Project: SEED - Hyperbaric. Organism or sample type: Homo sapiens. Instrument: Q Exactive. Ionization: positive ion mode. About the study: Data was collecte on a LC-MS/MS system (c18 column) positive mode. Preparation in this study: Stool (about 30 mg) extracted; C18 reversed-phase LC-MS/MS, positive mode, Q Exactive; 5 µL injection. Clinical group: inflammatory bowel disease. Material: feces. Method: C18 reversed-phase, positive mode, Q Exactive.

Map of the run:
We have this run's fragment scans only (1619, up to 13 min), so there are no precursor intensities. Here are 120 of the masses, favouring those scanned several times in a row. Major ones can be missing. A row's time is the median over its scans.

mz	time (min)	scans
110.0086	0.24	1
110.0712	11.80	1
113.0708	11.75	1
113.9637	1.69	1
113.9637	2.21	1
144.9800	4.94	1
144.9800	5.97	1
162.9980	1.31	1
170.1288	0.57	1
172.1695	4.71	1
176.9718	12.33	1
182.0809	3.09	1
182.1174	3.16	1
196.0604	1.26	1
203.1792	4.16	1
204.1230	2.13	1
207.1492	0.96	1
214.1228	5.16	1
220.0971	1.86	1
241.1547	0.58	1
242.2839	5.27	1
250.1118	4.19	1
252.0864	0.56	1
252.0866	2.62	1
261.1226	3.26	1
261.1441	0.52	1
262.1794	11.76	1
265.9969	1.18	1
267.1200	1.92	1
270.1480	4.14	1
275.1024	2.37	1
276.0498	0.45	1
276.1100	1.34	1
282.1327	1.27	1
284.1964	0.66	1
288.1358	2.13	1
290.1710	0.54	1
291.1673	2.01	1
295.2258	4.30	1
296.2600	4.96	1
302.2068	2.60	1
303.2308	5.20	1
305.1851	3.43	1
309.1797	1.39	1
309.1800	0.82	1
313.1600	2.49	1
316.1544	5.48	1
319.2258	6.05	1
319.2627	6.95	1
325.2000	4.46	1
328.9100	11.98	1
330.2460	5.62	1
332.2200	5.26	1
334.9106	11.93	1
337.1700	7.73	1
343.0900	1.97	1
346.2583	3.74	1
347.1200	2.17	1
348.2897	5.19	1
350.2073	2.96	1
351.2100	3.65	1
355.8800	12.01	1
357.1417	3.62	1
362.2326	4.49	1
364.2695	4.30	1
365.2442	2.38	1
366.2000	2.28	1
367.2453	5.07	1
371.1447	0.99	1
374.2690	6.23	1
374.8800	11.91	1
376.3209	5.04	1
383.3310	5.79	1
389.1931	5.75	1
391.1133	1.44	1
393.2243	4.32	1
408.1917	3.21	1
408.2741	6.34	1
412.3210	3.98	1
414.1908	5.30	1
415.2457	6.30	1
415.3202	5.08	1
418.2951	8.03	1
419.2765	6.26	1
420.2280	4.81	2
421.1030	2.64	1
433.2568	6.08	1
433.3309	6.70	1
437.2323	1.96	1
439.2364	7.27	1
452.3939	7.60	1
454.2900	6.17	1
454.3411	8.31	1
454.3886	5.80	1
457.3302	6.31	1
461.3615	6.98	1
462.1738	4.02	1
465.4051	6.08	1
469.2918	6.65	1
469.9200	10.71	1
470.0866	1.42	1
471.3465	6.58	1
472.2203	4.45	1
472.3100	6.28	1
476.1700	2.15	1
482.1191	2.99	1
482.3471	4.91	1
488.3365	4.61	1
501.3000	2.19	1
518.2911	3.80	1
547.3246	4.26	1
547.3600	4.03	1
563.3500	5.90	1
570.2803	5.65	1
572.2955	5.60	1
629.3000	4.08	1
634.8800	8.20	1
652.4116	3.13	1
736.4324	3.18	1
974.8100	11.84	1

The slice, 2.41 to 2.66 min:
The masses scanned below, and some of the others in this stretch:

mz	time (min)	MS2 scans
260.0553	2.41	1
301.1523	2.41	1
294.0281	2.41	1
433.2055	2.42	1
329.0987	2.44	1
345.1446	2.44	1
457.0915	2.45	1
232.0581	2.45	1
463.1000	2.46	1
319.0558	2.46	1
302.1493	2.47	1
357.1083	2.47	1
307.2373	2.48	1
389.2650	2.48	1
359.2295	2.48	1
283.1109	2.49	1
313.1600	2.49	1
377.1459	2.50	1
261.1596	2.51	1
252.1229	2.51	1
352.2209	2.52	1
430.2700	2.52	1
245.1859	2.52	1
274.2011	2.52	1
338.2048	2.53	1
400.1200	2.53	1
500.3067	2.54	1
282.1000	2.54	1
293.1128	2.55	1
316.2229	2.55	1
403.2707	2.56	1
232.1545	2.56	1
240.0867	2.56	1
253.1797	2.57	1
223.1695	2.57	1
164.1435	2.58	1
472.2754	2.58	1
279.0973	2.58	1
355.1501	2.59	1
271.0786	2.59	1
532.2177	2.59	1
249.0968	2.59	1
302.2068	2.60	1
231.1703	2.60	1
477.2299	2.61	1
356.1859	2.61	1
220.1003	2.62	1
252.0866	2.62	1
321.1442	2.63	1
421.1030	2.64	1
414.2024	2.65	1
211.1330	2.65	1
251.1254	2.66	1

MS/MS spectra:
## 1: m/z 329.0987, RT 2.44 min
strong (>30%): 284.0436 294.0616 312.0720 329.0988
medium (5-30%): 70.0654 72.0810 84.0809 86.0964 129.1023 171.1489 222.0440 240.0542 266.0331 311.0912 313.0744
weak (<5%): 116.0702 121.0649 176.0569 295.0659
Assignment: Mass differences fit NH3 to 312.0720, H2O + NH3 to 294.0616. By mass alone: 129.1023 C6H13N2O+, 86.0964 C5H12N+, 84.0809 C5H10N+, 72.0810 C4H10N+, 70.0654 C4H8N+.

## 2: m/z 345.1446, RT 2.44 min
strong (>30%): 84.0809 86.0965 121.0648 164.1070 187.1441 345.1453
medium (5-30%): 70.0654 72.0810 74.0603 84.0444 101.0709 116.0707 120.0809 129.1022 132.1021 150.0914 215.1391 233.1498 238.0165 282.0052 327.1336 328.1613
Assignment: Fragment formulas: 164.1070 C10H14NO+, 121.0648 C8H9O+. Ion C18H21N2O5+, likely [M+H]+ of C18H20N2O5; structure open.

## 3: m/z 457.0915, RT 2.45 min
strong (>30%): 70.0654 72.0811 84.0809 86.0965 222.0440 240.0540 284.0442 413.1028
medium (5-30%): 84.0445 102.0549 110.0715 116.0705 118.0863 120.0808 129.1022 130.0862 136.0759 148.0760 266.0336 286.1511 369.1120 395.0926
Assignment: Mass differences fit CO2 to 413.1028. By mass alone: 129.1022 C6H13N2O+, 86.0965 C5H12N+, 84.0809 C5H10N+, 72.0811 C4H10N+, 70.0654 C4H8N+. Candidate ion formulas, none certain: C18H21N2O10S+ 0.77. Top candidate: [M+H]+ of C18H20N2O10S.

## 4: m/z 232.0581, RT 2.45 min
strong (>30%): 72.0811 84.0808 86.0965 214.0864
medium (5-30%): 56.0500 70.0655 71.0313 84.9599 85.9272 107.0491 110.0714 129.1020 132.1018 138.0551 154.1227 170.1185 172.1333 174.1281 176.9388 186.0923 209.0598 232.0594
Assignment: The ion is C10H11NNaO4+. Another ion of the same compound would help confirm this.

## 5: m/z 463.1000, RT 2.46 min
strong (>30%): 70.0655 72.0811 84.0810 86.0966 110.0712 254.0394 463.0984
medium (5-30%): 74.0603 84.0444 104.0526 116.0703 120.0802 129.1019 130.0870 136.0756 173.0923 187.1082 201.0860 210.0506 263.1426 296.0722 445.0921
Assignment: Peaks explained: 86.0966 C5H12N+, 84.0810 C5H10N+, 72.0811 C4H10N+, 70.0655 C4H8N+. Best ion formula, uncertain: C21H21ClFN4O3S+.

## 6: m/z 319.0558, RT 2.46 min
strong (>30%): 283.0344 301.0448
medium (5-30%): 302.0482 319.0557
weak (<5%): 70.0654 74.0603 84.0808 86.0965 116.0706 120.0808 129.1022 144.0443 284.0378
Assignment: Ion C14H11N2O7+, likely [M+H]+ of C14H10N2O7; structure open.
Possible structures for C14H10N2O7 [M+H]+ (probability):
- O=C(O)c1cc(N=Nc2cc(C(=O)O)c(O)cc2O)ccc1O (in silico), p=0.06
- O=C(O)c1cc(N=Nc2ccc(O)c(C(=O)O)c2O)ccc1O (in silico), p=0.03
- Nc1c(O)cc(N=C2C(=O)C=CC=C2C(=O)O)c(O)c1C(=O)O, p=0.03
- other, p=0.88

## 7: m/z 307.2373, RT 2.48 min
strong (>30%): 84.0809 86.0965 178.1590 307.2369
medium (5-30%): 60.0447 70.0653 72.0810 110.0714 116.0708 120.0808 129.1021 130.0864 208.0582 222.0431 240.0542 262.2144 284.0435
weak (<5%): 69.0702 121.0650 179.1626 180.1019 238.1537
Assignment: Fragment formulas: 178.1590 C12H20N+, 130.0864 C6H12NO2+, 86.0965 C5H12N+, 84.0809 C5H10N+, 72.0810 C4H10N+, 70.0653 C4H8N+. The ion is C18H31N2O2+.

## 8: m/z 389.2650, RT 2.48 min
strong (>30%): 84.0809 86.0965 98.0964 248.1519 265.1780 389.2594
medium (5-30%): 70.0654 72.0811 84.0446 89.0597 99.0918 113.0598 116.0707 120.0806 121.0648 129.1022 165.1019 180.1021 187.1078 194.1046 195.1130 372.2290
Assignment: By mass alone: 98.0964 C6H12N+, 86.0965 C5H12N+, 84.0809 C5H10N+, 72.0811 C4H10N+, 70.0654 C4H8N+.

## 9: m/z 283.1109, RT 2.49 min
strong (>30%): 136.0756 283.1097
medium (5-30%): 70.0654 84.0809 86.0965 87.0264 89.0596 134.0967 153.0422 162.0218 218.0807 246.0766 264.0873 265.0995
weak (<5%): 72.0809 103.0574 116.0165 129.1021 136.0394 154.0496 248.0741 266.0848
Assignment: Assigned product ions: 265.0995 C13H17N2O2S+, 136.0756 C8H10NO+. Ion C13H19N2O3S+, likely [M+H]+ of C13H18N2O3S; structure open. Likely class: Carboxylic acids and derivatives.

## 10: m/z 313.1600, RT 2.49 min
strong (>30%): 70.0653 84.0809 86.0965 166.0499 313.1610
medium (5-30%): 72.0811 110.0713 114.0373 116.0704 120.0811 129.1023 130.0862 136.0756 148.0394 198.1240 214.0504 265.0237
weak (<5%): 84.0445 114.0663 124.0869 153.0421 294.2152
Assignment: By mass alone: 129.1023 C6H13N2O+, 86.0965 C5H12N+, 84.0809 C5H10N+, 72.0811 C4H10N+, 70.0653 C4H8N+.

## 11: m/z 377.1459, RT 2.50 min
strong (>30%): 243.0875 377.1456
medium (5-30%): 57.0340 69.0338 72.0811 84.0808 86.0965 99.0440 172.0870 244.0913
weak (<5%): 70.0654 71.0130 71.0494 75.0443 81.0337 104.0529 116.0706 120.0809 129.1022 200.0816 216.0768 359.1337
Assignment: Assigned product ions: 172.0870 C10H10N3+, 99.0440 C5H7O2+, 69.0338 C4H5O+, 57.0340 C3H5O+. C17H20N4O6, seen as [M+H]+. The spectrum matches Riboflavin, Cc1cc2nc3c(O)nc(=O)nc-3n(CC(O)C(O)C(O)CO)c2cc1C (MSI level 2). Regioisomers cannot be ruled out by MS2. Belongs to Pteridines and derivatives.

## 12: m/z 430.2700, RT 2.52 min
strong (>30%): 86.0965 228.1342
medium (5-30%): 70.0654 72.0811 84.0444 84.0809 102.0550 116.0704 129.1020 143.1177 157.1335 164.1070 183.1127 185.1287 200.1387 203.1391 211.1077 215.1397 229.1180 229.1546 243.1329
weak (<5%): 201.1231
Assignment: By mass alone: 157.1335 C8H17N2O+, 86.0965 C5H12N+, 84.0809 C5H10N+, 72.0811 C4H10N+, 70.0654 C4H8N+. Candidate ion formulas, none certain: C24H36N3O4+ 0.58. Top candidate: [M+H]+ of C24H35N3O4.

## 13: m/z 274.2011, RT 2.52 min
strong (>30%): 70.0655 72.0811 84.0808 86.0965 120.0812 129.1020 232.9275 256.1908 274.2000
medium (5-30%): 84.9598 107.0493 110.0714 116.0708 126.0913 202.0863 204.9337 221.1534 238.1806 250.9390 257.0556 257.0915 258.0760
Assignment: Mass differences fit H2O to 256.1908, 2 H2O to 238.1806. Peaks explained: 256.1908 C14H26NO3+, 86.0965 C5H12N+, 84.0808 C5H10N+, 70.0655 C4H8N+. Ion C14H28NO4+, likely [M+H]+ of C14H27NO4; structure open.

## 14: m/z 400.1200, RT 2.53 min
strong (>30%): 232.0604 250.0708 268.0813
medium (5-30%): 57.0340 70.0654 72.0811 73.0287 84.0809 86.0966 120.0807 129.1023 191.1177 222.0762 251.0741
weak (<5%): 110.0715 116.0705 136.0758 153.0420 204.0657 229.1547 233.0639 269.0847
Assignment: By mass alone: 120.0807 C8H10N+, 86.0966 C5H12N+, 84.0809 C5H10N+, 73.0287 C3H5O2+, 70.0654 C4H8N+.

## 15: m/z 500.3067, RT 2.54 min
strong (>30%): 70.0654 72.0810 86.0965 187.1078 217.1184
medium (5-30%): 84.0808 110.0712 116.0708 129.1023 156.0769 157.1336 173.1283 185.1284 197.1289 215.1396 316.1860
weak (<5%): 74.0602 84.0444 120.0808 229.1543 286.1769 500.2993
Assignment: Assigned product ions: 217.1184 C9H17N2O4+, 86.0965 C5H12N+, 70.0654 C4H8N+. Best ion formula, uncertain: C23H42N5O7+.

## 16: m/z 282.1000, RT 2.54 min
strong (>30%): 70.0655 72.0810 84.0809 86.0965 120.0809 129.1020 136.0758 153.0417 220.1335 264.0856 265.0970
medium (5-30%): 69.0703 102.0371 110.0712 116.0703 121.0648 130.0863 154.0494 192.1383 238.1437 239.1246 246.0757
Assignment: Assigned ions: 153.0417 C3H10N2O3P+, 86.0965 C5H12N+, 84.0809 C5H10N+, 70.0655 C4H8N+. Best ion formula, uncertain: C12H17N3O3P+.

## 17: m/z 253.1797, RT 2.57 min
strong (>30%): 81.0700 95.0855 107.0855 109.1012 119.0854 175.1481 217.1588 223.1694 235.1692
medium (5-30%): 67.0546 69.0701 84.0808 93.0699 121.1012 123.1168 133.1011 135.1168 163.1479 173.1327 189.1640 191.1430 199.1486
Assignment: Mass differences fit H2O to 235.1692, CH2O to 223.1694, 2 H2O to 217.1588, CH2O2 + H2O to 189.1640. By mass alone: 119.0854 C9H11+, 109.1012 C8H13+, 107.0855 C8H11+, 95.0855 C7H11+, 81.0700 C6H9+.

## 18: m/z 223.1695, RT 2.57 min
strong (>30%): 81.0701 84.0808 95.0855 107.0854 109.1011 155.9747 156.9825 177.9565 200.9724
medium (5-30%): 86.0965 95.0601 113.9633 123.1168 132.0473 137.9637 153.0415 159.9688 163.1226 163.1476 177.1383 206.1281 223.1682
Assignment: Mass differences fit C2H4O2 to 163.1476. By mass alone: 123.1168 C9H15+, 109.1011 C8H13+, 107.0854 C8H11+, 95.0855 C7H11+, 81.0701 C6H9+.

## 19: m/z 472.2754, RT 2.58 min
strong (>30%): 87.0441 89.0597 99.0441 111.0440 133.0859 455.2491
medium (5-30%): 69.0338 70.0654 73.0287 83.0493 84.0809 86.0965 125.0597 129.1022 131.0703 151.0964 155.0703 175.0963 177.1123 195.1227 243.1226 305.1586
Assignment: Fragment formulas: 133.0859 C6H13O3+, 99.0441 C5H7O2+, 89.0597 C4H9O2+, 87.0441 C4H7O2+. Ion C20H42NO11+, likely [M+NH4]+ of C20H38O11; structure open.
Possible structures for C20H38O11 [M+NH4]+ (probability):
- OCCOCCOCCOCCOC1COC2C(OCCOCCOCCO)COC12 (in silico), p=0.12
- OCCOCCOCCOCCOC=COC=COCCOCCOCCOCCO (in silico), p=0.03
- other, p=0.85

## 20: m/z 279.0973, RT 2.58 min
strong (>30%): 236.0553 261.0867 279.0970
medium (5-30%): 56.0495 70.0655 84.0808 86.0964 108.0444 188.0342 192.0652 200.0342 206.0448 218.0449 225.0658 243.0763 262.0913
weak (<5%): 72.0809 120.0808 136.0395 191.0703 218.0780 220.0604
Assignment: Peaks explained: 261.0867 C13H13N2O4+, 236.0553 C11H10NO5+, 218.0449 C11H8NO4+, 206.0448 C10H8NO4+. Ion C13H15N2O5+, likely [M+H]+ of C13H14N2O5; structure open.

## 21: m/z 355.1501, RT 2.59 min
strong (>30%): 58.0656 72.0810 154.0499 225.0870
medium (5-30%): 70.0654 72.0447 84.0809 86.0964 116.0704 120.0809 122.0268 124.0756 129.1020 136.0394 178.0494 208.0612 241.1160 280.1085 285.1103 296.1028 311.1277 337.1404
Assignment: Assigned product ions: 225.0870 C10H13N2O4+, 154.0499 C7H8NO3+, 72.0810 C4H10N+. Ion C16H23N2O7+, likely [M+H]+ of C16H22N2O7; structure open.

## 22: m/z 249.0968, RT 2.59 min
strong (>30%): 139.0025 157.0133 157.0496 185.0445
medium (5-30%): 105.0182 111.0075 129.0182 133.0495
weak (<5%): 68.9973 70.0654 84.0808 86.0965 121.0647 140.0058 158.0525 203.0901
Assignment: Fragment formulas: 185.0445 C8H9O5+, 157.0496 C7H9O4+. Ion C10H17O7+, likely [M+H]+ of C10H16O7; structure open. Likely class: Carboxylic acids and derivatives.

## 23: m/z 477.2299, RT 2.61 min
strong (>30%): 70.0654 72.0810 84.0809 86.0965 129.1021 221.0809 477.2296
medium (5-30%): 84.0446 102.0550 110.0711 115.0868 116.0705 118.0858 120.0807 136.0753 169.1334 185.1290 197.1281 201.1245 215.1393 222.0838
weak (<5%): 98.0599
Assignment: Elutes with scan 19, and together they fit one molecule, C20H38O11, as [M+NH4]+ there and [M+Na]+ here. Going by this scan only: By mass alone: 110.0711 C5H8N3+, 86.0965 C5H12N+, 84.0809 C5H10N+, 72.0810 C4H10N+, 70.0654 C4H8N+.

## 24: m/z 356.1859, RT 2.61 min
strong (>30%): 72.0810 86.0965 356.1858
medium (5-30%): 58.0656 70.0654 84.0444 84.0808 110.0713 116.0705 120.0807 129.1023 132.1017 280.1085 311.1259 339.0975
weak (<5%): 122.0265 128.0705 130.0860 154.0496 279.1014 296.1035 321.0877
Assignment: Candidate ion formulas, none certain: C21H26NO4+ 0.65. If C21H26NO4+: fragment formulas: 86.0965 C5H12N+, 72.0810 C4H10N+, 70.0654 C4H8N+.

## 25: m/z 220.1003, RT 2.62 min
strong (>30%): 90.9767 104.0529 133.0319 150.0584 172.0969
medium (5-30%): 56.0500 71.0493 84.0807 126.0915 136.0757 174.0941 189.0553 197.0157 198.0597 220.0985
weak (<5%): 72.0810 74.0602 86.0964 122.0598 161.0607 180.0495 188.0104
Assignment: Neutral losses: CH4S (methanethiol) to 172.0969. Formula C9H17NO3S, ion [M+H]+. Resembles Met-C4:0 (CCCC(=O)NC(CCSC)C(=O)O) but not peak for peak; possibly an isomer.

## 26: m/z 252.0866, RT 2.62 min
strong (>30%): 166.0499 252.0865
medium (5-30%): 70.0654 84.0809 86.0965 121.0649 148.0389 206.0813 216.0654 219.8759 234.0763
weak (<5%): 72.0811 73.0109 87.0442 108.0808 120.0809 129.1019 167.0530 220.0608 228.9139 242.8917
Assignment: Fragment formulas: 234.0763 C12H12NO4+, 206.0813 C11H12NO3+, 166.0499 C8H8NO3+, 148.0389 C8H6NO2+, 121.0649 C8H9O+, 84.0809 C5H10N+. Ion C12H14NO5+, likely [M+H]+ of C12H13NO5; structure open.

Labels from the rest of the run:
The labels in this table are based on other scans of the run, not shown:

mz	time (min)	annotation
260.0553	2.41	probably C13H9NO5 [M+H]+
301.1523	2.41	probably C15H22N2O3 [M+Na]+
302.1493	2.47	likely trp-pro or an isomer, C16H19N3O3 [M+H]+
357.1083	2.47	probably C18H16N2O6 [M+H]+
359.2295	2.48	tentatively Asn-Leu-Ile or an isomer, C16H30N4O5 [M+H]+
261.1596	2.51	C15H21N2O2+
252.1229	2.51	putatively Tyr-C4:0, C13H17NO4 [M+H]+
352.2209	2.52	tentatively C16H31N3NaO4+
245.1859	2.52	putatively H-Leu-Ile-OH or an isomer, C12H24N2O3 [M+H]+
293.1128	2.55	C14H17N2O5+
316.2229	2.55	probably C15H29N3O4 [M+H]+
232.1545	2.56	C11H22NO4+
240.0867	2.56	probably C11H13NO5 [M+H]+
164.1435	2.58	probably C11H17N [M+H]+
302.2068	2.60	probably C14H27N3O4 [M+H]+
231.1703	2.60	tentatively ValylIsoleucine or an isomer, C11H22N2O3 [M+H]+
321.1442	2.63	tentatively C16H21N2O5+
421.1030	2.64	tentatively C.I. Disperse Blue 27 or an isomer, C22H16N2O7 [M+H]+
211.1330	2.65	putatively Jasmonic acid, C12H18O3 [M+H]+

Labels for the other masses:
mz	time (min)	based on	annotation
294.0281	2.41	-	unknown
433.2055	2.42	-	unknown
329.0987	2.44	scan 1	unknown
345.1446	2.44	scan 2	probably C18H20N2O5 [M+H]+
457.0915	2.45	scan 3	unknown
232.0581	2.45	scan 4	probably C10H11NNaO4+
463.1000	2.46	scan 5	tentatively C21H21ClFN4O3S+
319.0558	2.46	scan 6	probably C14H10N2O7 [M+H]+
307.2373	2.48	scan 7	C18H31N2O2+
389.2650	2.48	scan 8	unknown
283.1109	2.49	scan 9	probably C13H18N2O3S [M+H]+
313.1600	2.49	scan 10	unknown
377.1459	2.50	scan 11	putatively Riboflavin, C17H20N4O6 [M+H]+
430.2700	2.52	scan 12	unknown
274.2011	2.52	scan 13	probably C14H27NO4 [M+H]+
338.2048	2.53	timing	probably [M+Na]+ of the molecule that gives 316.2229 (C15H29N3O4)
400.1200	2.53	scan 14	unknown
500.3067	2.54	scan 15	tentatively C23H42N5O7+
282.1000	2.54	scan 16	tentatively C12H17N3O3P+
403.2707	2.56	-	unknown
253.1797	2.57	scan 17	unknown
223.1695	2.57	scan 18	unknown
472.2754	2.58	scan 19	probably C20H38O11 [M+NH4]+, in a PEG-type series, so probably a contaminant
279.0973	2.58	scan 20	probably C13H14N2O5 [M+H]+
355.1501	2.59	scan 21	probably C16H22N2O7 [M+H]+
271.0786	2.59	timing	probably [M+Na]+ of the molecule that gives 249.0968 (C10H16O7)
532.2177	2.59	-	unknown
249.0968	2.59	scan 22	probably C10H16O7 [M+H]+
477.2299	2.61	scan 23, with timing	probably [M+Na]+ of the molecule that gives 472.2754 (C20H38O11), in a PEG-type series, so probably a contaminant
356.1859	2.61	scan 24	unknown
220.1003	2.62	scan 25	tentatively Met-C4:0 or an isomer, C9H17NO3S [M+H]+
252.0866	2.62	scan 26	probably C12H13NO5 [M+H]+
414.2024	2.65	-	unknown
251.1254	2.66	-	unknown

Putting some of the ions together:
- At 2.55 min, 2 masses probably come from one molecule, C15H29N3O4: 316.2229 [M+H]+ and 338.2048 [M+Na]+.
- At 2.58 min, 2 masses probably come from one molecule, C20H38O11, in a PEG-type series, so probably a contaminant: 472.2754 [M+NH4]+ and 477.2299 [M+Na]+.
- At 2.59 min, 2 masses probably come from one molecule, C10H16O7: 249.0968 [M+H]+ and 271.0786 [M+Na]+.